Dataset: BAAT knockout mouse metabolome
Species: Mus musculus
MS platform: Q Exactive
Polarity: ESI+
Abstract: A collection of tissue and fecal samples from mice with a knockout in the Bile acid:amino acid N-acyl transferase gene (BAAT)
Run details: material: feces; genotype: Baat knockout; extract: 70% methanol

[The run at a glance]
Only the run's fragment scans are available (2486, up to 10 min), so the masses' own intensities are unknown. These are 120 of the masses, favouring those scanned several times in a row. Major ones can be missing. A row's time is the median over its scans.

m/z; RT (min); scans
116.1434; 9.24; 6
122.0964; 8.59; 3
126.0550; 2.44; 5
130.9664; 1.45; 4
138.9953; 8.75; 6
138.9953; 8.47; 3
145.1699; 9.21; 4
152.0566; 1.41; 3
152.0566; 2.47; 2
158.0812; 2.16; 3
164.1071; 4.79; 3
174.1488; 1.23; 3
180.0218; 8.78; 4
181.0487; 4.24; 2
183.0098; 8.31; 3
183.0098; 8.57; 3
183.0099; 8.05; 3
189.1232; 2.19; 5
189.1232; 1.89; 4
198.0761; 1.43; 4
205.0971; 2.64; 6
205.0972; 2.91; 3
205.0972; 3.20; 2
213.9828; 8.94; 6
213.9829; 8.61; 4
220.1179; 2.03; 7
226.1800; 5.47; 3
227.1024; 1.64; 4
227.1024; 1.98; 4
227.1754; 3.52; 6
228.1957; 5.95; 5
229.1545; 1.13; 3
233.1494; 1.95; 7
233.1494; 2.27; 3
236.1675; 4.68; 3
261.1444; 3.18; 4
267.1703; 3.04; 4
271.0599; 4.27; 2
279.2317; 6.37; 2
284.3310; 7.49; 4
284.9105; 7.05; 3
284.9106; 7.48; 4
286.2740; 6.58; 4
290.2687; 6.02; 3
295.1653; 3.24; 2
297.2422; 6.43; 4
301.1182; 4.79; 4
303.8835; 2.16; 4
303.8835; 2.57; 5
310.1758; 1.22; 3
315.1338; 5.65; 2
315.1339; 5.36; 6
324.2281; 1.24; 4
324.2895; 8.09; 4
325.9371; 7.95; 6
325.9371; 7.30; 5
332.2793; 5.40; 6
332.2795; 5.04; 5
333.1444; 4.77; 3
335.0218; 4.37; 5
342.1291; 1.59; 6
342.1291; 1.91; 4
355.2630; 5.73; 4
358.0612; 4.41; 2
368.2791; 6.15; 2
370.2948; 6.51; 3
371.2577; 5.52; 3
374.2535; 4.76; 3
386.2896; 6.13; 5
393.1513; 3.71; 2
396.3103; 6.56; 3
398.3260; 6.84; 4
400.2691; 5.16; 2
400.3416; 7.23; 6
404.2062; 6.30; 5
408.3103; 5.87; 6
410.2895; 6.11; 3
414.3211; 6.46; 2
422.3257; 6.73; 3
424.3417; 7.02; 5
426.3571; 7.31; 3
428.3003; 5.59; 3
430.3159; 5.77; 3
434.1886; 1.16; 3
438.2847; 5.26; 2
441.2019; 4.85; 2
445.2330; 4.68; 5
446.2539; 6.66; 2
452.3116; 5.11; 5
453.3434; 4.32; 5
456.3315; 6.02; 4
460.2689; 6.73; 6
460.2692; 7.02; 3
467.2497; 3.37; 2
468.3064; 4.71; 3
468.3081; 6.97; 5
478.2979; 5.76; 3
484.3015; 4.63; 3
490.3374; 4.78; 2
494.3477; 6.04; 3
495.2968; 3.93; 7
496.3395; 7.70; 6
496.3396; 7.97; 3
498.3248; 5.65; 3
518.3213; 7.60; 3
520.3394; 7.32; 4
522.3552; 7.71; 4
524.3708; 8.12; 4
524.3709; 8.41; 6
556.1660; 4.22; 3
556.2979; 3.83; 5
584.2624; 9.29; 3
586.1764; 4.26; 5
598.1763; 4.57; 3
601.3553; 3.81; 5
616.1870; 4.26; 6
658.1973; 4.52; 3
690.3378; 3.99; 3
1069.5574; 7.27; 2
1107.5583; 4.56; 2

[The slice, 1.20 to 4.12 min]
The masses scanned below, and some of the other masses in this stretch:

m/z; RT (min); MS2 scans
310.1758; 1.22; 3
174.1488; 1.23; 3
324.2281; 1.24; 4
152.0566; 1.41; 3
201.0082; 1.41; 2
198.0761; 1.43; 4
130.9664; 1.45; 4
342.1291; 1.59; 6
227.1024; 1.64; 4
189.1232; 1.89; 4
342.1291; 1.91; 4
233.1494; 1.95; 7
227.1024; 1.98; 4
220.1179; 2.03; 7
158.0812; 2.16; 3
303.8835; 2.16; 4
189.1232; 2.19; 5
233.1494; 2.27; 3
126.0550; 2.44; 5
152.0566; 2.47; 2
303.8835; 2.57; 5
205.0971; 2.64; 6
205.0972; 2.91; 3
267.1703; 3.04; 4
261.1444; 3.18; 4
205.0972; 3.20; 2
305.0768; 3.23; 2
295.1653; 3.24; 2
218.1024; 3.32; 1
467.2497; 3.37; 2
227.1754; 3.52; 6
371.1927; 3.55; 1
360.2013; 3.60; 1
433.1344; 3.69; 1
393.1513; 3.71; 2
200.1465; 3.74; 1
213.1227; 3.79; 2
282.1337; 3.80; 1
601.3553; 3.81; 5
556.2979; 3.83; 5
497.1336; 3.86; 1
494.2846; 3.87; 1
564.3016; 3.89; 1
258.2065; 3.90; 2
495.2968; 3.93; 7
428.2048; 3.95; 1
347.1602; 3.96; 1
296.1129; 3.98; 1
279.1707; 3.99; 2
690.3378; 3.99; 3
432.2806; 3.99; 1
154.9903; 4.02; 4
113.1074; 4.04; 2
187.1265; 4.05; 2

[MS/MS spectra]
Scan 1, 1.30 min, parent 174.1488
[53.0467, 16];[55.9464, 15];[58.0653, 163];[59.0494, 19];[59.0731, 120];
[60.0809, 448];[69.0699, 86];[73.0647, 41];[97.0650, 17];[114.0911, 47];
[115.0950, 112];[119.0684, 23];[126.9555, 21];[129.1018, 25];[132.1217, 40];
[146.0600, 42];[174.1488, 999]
The ion is C9H20NO2+. Estimated probability 1.00. Likely class: Carboxylic acids and derivatives.
Peak assignments: 58.0653 = C3H8N+; 59.0494 = C3H7O+; 60.0809 = C3H10N+; 69.0699 = C5H9+; 73.0647 = C4H9O+; 114.0911 = C6H12NO+ (loss of C3H8O); 174.1488 = precursor

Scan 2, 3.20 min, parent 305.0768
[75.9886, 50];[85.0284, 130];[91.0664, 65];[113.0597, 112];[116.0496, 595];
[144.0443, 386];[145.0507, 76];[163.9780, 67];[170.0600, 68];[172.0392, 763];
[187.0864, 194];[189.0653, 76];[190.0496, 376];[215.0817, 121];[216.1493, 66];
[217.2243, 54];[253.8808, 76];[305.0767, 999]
Ion C14H13N2O6+, likely [M+H]+ of C14H12N2O6; structure open. Estimated probability 0.96. Likely class: Carboxylic acids and derivatives.
Peak assignments: 85.0284 = C4H5O2+; 113.0597 = C6H9O2+; 116.0496 = C8H6N+; 144.0443 = C9H6NO+; 170.0600 = C11H8NO+; 172.0392 = C10H6NO2+; 187.0864 = C11H11N2O+; 189.0653 = C10H9N2O2+; 190.0496 = C10H8NO3+; 215.0817 = C12H11N2O2+ (loss of C2H2O4); 305.0767 = precursor

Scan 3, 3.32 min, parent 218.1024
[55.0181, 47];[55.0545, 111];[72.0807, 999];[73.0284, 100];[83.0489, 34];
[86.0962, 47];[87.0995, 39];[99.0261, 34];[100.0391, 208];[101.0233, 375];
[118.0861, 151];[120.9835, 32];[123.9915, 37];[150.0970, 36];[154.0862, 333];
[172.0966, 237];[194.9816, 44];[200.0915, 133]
[M+H]+ of C9H15NO5, probably 2-(3-carboxypropanoylamino)-3-methylbutanoic acid, CC(C)C(NC(=O)CCC(=O)O)C(=O)O. Estimated probability 0.72. Likely class: Carboxylic acids and derivatives.
Candidates for C9H15NO5 [M+H]+, with the chance of each: 2-(3-carboxypropanoylamino)-3-methylbutanoic acid, CC(C)C(NC(=O)CCC(=O)O)C(=O)O: 0.72; other: 0.28
Peak assignments: 55.0181 = C3H3O+; 55.0545 = C4H7+; 72.0807 = C4H10N+ valine immonium; 73.0284 = C3H5O2+; 86.0962 = C5H12N+; 100.0391 = C4H6NO2+; 101.0233 = C4H5O3+ (piece *C(=O)CCC(=O)O); 118.0861 = C5H12NO2+ (piece *NC(C(=O)O)C(C)C); 154.0862 = C8H12NO2+ (loss of CH2O2 + H2O); 172.0966 = C8H14NO3+ (loss of CH2O2); 200.0915 = C9H14NO4+ (loss of H2O)

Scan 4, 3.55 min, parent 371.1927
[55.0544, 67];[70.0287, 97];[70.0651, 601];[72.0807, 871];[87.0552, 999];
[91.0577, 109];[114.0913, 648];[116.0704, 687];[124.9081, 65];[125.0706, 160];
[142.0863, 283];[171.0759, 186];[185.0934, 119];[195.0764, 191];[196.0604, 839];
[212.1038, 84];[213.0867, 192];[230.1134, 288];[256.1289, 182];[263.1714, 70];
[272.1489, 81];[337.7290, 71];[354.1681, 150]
Ion C16H27N4O6+, likely [M+H]+ of C16H26N4O6; structure open. Estimated probability 0.98.
Candidates for C16H26N4O6 [M+H]+, with the chance of each: CC(=O)NC(C(=O)NC(CC(N)=O)C(=O)N1CCCC1C(=O)O)C(C)C (in silico): 0.10; other: 0.90
Peak assignments: 55.0544 = C4H7+; 70.0287 = C3H4NO+; 70.0651 = C4H8N+; 72.0807 = C4H10N+; 87.0552 = C3H7N2O+; 114.0913 = C6H12NO+; 116.0704 = C5H10NO2+; 125.0706 = C6H9N2O+; 142.0863 = C7H12NO2+; 171.0759 = C7H11N2O3+; 195.0764 = C9H11N2O3+; 196.0604 = C9H10NO4+; 213.0867 = C9H13N2O4+; 230.1134 = C9H16N3O4+; 256.1289 = C11H18N3O4+; 263.1714 = C10H23N4O4+; 272.1489 = C13H22NO5+ (loss of C3H5N3O)

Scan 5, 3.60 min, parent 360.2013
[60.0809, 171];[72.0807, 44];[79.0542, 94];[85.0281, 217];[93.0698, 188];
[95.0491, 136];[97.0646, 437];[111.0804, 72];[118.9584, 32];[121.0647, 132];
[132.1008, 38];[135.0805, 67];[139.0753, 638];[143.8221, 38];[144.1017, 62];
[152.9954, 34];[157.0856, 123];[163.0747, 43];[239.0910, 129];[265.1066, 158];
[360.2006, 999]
Ion C17H30NO7+, likely [M+H]+ of C17H29NO7; structure open. Estimated probability 0.95. Likely class: Fatty Acyls.
Candidates for C17H29NO7 [M+H]+, with the chance of each: C[N+](C)(C)CC(CC(=O)[O-])OC(=O)CC1CCC(CCCC(=O)O)O1 (in silico): 0.11; other: 0.89
Peak assignments: 60.0809 = C3H10N+; 72.0807 = C4H10N+; 79.0542 = C6H7+; 85.0281 = C4H5O2+; 93.0698 = C7H9+; 95.0491 = C6H7O+; 97.0646 = C6H9O+; 111.0804 = C7H11O+; 121.0647 = C8H9O+; 135.0805 = C9H11O+; 139.0753 = C8H11O2+; 144.1017 = C7H14NO2+; 157.0856 = C8H13O3+; 163.0747 = C10H11O2+; 265.1066 = C14H17O5+; 360.2006 = precursor

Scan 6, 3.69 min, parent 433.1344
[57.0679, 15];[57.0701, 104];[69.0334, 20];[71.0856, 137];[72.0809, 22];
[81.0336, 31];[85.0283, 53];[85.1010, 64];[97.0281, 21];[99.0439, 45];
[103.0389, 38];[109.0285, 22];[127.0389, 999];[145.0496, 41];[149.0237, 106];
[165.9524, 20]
Ion C18H25O12+, likely [M+H]+ of C18H24O12; structure open. Estimated probability 0.94. Likely class: Saccharolipids.
Peak assignments: 57.0701 = C4H9+; 71.0856 = C5H11+; 85.0283 = C4H5O2+; 85.1010 = C6H13+; 99.0439 = C5H7O2+; 127.0389 = C6H7O3+; 145.0496 = C6H9O4+; 149.0237 = C8H5O3+

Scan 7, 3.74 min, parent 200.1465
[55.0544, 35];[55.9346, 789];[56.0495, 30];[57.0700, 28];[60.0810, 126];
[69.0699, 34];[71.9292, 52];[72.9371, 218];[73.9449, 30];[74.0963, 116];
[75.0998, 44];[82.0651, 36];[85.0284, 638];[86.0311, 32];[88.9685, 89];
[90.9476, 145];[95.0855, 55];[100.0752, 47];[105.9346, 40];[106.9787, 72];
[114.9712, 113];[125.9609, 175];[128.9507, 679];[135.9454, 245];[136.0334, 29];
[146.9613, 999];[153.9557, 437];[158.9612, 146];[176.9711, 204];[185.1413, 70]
Low-mass fragments fit 95.0855 C7H11+, 74.0963 C4H12N+, 60.0810 C3H10N+. No confident formula. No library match.

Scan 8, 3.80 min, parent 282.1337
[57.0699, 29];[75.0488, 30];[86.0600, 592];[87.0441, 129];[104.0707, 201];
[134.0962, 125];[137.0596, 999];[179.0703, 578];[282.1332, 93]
The ion is C14H20NO5+. Estimated probability 1.00.
Peak assignments: 86.0600 = C4H8NO+; 87.0441 = C4H7O2+; 104.0707 = C4H10NO2+; 134.0962 = C9H12N+; 137.0596 = C8H9O2+; 179.0703 = C10H11O3+; 282.1332 = precursor

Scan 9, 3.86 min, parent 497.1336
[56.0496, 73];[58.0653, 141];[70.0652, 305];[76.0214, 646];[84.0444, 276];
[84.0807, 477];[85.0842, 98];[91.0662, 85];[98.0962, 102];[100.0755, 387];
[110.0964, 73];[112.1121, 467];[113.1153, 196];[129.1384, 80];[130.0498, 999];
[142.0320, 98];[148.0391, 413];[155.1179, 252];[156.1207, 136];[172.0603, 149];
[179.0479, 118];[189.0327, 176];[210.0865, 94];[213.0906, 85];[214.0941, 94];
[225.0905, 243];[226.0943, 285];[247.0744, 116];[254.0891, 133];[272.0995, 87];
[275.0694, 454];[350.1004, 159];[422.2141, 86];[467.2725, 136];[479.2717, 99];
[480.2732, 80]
Best ion formula, uncertain: C20H25N4O9S+. Estimated probability 0.57.
Peak assignments: 56.0496 = C3H6N+; 58.0653 = C3H8N+; 70.0652 = C4H8N+; 76.0214 = C2H6NS+; 84.0444 = C4H6NO+; 84.0807 = C5H10N+; 98.0962 = C6H12N+; 100.0755 = C5H10NO+; 110.0964 = C7H12N+; 112.1121 = C7H14N+; 129.1384 = C7H17N2+; 130.0498 = C5H8NO3+; 142.0320 = C6H8NOS+; 148.0391 = C8H6NO2+; 155.1179 = C8H15N2O+; 172.0603 = C7H10NO4+; 179.0479 = C5H11N2O3S+; 210.0865 = C9H12N3O3+; 226.0943 = C10H14N2O4+•; 254.0891 = C11H14N2O5+•

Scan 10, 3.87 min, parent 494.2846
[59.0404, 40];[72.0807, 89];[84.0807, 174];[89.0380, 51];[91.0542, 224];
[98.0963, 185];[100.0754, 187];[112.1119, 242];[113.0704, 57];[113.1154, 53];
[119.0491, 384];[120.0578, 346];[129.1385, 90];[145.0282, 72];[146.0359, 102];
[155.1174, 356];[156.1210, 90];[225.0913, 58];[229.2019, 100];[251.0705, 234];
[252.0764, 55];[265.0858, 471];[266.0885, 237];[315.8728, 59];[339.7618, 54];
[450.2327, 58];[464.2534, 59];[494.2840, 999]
Ion C28H37N4O4+, likely [M+H]+ of C28H36N4O4; structure open. The selected precursor is its M+1 isotope peak. Estimated probability 0.71.

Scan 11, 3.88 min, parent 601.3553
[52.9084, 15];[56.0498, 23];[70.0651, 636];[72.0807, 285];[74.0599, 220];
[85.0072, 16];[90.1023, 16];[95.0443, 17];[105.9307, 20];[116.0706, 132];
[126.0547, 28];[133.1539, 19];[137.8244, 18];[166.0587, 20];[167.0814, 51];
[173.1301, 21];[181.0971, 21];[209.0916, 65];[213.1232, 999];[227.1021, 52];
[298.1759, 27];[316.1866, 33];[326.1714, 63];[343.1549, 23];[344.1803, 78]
Best ion formula, uncertain: C27H49N6O9+. Estimated probability 0.88.
Peak assignments: 70.0651 = C4H8N+; 72.0807 = C4H10N+; 74.0599 = C3H8NO+; 116.0706 = C5H10NO2+; 167.0814 = C8H11N2O2+; 209.0916 = C10H13N2O3+; 213.1232 = C10H17N2O3+; 227.1021 = C10H15N2O4+; 326.1714 = C15H24N3O5+

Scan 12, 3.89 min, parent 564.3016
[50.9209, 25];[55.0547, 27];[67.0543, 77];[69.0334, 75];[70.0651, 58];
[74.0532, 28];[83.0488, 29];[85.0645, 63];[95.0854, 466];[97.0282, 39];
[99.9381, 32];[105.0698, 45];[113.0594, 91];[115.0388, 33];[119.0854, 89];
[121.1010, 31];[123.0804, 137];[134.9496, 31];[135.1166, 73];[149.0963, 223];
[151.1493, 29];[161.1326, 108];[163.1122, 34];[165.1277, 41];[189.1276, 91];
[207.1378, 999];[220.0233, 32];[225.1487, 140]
Ion C26H46NO12+, likely [M+NH4]+ of C26H42O12; structure open. Estimated probability 0.96.
Peak assignments: 67.0543 = C5H7+; 69.0334 = C4H5O+; 85.0645 = C5H9O+; 95.0854 = C7H11+; 105.0698 = C8H9+; 113.0594 = C6H9O2+; 119.0854 = C9H11+; 123.0804 = C8H11O+; 135.1166 = C10H15+; 149.0963 = C10H13O+; 161.1326 = C12H17+; 165.1277 = C11H17O+; 189.1276 = C13H17O+; 207.1378 = C13H19O2+; 225.1487 = C13H21O3+

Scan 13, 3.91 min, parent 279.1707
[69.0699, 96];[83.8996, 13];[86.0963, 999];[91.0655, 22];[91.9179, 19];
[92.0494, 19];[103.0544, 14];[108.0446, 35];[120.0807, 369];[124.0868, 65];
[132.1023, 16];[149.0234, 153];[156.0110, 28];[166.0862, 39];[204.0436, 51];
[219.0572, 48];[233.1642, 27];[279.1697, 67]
[M+H]+ of C15H22N2O3; a weak lead is H-Leu-Phe-OH, CC(C)CC(N)C(=O)NC(Cc1ccccc1)C(=O)O or something close to it. Estimated probability 0.51. Likely class: Carboxylic acids and derivatives.
Peak assignments: 69.0699 = C5H9+; 86.0963 = C5H12N+; 120.0807 = C8H10N+; 149.0234 = C8H5O3+; 279.1697 = precursor

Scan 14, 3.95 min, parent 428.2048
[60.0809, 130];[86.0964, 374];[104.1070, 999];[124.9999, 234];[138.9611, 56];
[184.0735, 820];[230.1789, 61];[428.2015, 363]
Probably LPC 9:1;O2, C17H34NO9P, as [M+H]+. Estimated probability 0.77.
Peak assignments: 60.0809 = C3H10N+; 86.0964 = C5H12N+; 104.1070 = C5H14NO+; 124.9999 = C2H6O4P+; 184.0735 = C5H15NO4P+; 428.2015 = precursor

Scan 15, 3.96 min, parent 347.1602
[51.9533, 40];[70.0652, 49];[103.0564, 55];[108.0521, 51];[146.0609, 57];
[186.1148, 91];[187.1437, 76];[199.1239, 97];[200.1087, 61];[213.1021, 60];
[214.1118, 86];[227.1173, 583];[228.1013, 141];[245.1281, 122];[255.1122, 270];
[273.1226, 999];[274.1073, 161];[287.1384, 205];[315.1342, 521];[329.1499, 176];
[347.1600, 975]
Ion C18H23N2O5+, likely [M+H]+ of C18H22N2O5; structure open. Estimated probability 0.94.
Peak assignments: 70.0652 = C4H8N+; 146.0609 = C9H8NO+; 213.1021 = C13H13N2O+; 227.1173 = C14H15N2O+; 228.1013 = C14H14NO2+; 245.1281 = C14H17N2O2+; 255.1122 = C15H15N2O2+ (loss of C3H8O3); 273.1226 = C15H17N2O3+ (loss of C3H6O2); 274.1073 = C15H16NO4+ (loss of C3H7NO); 287.1384 = C16H19N2O3+ (loss of C2H4O2); 315.1342 = C17H19N2O4+ (loss of CH4O); 329.1499 = C18H21N2O4+ (loss of H2O); 347.1600 = precursor

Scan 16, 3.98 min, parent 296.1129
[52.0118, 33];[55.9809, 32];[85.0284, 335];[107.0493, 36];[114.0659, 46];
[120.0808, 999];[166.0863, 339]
Ion C14H18NO6+, likely [M+H]+ of C14H17NO6; structure open. Estimated probability 0.98. Likely class: Carboxylic acids and derivatives.
Candidates for C14H17NO6 [M+H]+, with the chance of each: O=C(CCC(O)C(=O)O)NC(Cc1ccccc1)C(=O)O (in silico): 0.20; 2-[[(1R)-1-carboxy-2-phenylethyl]amino]pentanedioic acid, O=C(O)CCC(NC(Cc1ccccc1)C(=O)O)C(=O)O: 0.03; other: 0.77
Peak assignments: 85.0284 = C4H5O2+; 120.0808 = C8H10N+; 166.0863 = C9H12NO2+

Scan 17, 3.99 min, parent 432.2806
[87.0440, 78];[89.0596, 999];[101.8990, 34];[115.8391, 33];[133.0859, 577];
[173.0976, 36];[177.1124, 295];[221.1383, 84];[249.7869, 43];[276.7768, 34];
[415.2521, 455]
[M+NH4]+ of C18H38O10, probably Nonaethylene glycol, OCCOCCOCCOCCOCCOCCOCCOCCOCCO. Estimated probability 0.87. Likely class: Organooxygen compounds.
Candidates for C18H38O10 [M+NH4]+, with the chance of each: Nonaethylene glycol, OCCOCCOCCOCCOCCOCCOCCOCCOCCO: 0.87; other: 0.13
Peak assignments: 87.0440 = C4H7O2+; 89.0596 = C4H9O2+ (piece *CCOCCO); 133.0859 = C6H13O3+ (piece *CCOCCOCCO); 177.1124 = C8H17O4+ (piece *CCOCCOCCOCCO); 221.1383 = C10H21O5+ (piece *CCOCCOCCOCCOCCO); 415.2521 = C18H39O10+ (loss of NH3)

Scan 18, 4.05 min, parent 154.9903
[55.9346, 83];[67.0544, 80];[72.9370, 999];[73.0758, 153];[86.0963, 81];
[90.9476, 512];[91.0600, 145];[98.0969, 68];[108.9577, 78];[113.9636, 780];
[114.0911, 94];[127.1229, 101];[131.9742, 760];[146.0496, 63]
Reads as inorganic or metal-containing ion. Estimated probability 0.80.

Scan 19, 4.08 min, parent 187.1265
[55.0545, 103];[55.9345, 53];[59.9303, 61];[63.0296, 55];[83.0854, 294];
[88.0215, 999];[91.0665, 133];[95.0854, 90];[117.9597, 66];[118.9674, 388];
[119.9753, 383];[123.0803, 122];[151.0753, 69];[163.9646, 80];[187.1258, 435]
[M+H]+ of C9H18N2S, probably 3-cyclohexyl-1,1-dimethylthiourea, CN(C)C(=S)NC1CCCCC1. Estimated probability 0.72.
Candidates for C9H18N2S [M+H]+, with the chance of each: 3-cyclohexyl-1,1-dimethylthiourea, CN(C)C(=S)NC1CCCCC1: 0.72; other: 0.28
Peak assignments: 55.0545 = C4H7+; 83.0854 = C6H11+ (piece *C1CCCCC1); 88.0215 = C3H6NS+ (loss of C6H13N); 95.0854 = C7H11+ (loss of C2H8N2S); 187.1258 = precursor

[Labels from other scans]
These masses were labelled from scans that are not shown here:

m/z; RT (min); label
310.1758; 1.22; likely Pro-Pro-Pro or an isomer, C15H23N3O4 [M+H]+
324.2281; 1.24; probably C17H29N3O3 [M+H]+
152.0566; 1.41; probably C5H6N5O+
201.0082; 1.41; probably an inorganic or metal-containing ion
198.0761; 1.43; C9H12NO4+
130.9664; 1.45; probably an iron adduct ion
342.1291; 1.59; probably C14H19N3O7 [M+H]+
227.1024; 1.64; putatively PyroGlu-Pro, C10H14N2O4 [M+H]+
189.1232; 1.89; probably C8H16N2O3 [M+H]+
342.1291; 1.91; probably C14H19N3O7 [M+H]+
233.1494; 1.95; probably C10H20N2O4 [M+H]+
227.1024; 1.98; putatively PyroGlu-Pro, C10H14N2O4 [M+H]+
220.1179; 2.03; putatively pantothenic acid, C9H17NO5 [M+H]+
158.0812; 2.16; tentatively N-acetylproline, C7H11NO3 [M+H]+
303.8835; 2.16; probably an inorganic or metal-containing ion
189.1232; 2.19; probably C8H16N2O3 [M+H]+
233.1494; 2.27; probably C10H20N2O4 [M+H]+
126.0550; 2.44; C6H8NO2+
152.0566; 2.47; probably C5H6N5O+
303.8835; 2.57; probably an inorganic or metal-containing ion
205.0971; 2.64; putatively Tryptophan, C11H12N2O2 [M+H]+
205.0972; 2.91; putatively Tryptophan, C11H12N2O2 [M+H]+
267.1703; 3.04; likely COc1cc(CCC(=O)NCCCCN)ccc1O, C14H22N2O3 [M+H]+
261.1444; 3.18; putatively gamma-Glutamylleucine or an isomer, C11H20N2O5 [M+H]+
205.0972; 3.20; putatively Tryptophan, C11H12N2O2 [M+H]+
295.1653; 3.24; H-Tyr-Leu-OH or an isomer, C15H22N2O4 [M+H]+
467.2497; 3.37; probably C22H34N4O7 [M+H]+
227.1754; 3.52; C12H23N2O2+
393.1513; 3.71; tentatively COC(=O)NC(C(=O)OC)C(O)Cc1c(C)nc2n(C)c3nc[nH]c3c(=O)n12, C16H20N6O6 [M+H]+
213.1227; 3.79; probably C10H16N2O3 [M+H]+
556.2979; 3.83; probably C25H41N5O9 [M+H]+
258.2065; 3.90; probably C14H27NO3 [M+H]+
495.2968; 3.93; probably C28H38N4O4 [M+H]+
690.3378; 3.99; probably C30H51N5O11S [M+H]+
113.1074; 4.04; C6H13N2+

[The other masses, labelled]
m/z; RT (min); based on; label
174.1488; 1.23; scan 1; C9H20NO2+
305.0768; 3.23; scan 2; probably C14H12N2O6 [M+H]+
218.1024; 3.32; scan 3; likely 2-(3-carboxypropanoylamino)-3-methylbutanoic acid, C9H15NO5 [M+H]+
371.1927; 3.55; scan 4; probably C16H26N4O6 [M+H]+
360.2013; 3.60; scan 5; probably C17H29NO7 [M+H]+
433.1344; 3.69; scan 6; probably C18H24O12 [M+H]+
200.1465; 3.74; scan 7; unassigned
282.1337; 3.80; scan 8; C14H20NO5+
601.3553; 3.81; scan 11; tentatively C27H49N6O9+
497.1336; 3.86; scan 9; tentatively C20H25N4O9S+
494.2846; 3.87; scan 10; perhaps an isotope peak of C28H37N4O4+
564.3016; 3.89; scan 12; probably C26H42O12 [M+NH4]+
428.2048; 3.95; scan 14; likely LPC 9:1;O2, C17H34NO9P [M+H]+
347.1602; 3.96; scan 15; probably C18H22N2O5 [M+H]+
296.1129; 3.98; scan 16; probably C14H17NO6 [M+H]+
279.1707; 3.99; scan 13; tentatively H-Leu-Phe-OH or an isomer, C15H22N2O3 [M+H]+
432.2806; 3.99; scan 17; likely Nonaethylene glycol, C18H38O10 [M+NH4]+, usually a lab contaminant
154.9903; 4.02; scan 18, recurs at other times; probably an inorganic or metal-containing ion (perhaps background, or a peak's tail)
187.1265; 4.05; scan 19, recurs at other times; likely 3-cyclohexyl-1,1-dimethylthiourea, C9H18N2S [M+H]+ (perhaps background, or a peak's tail)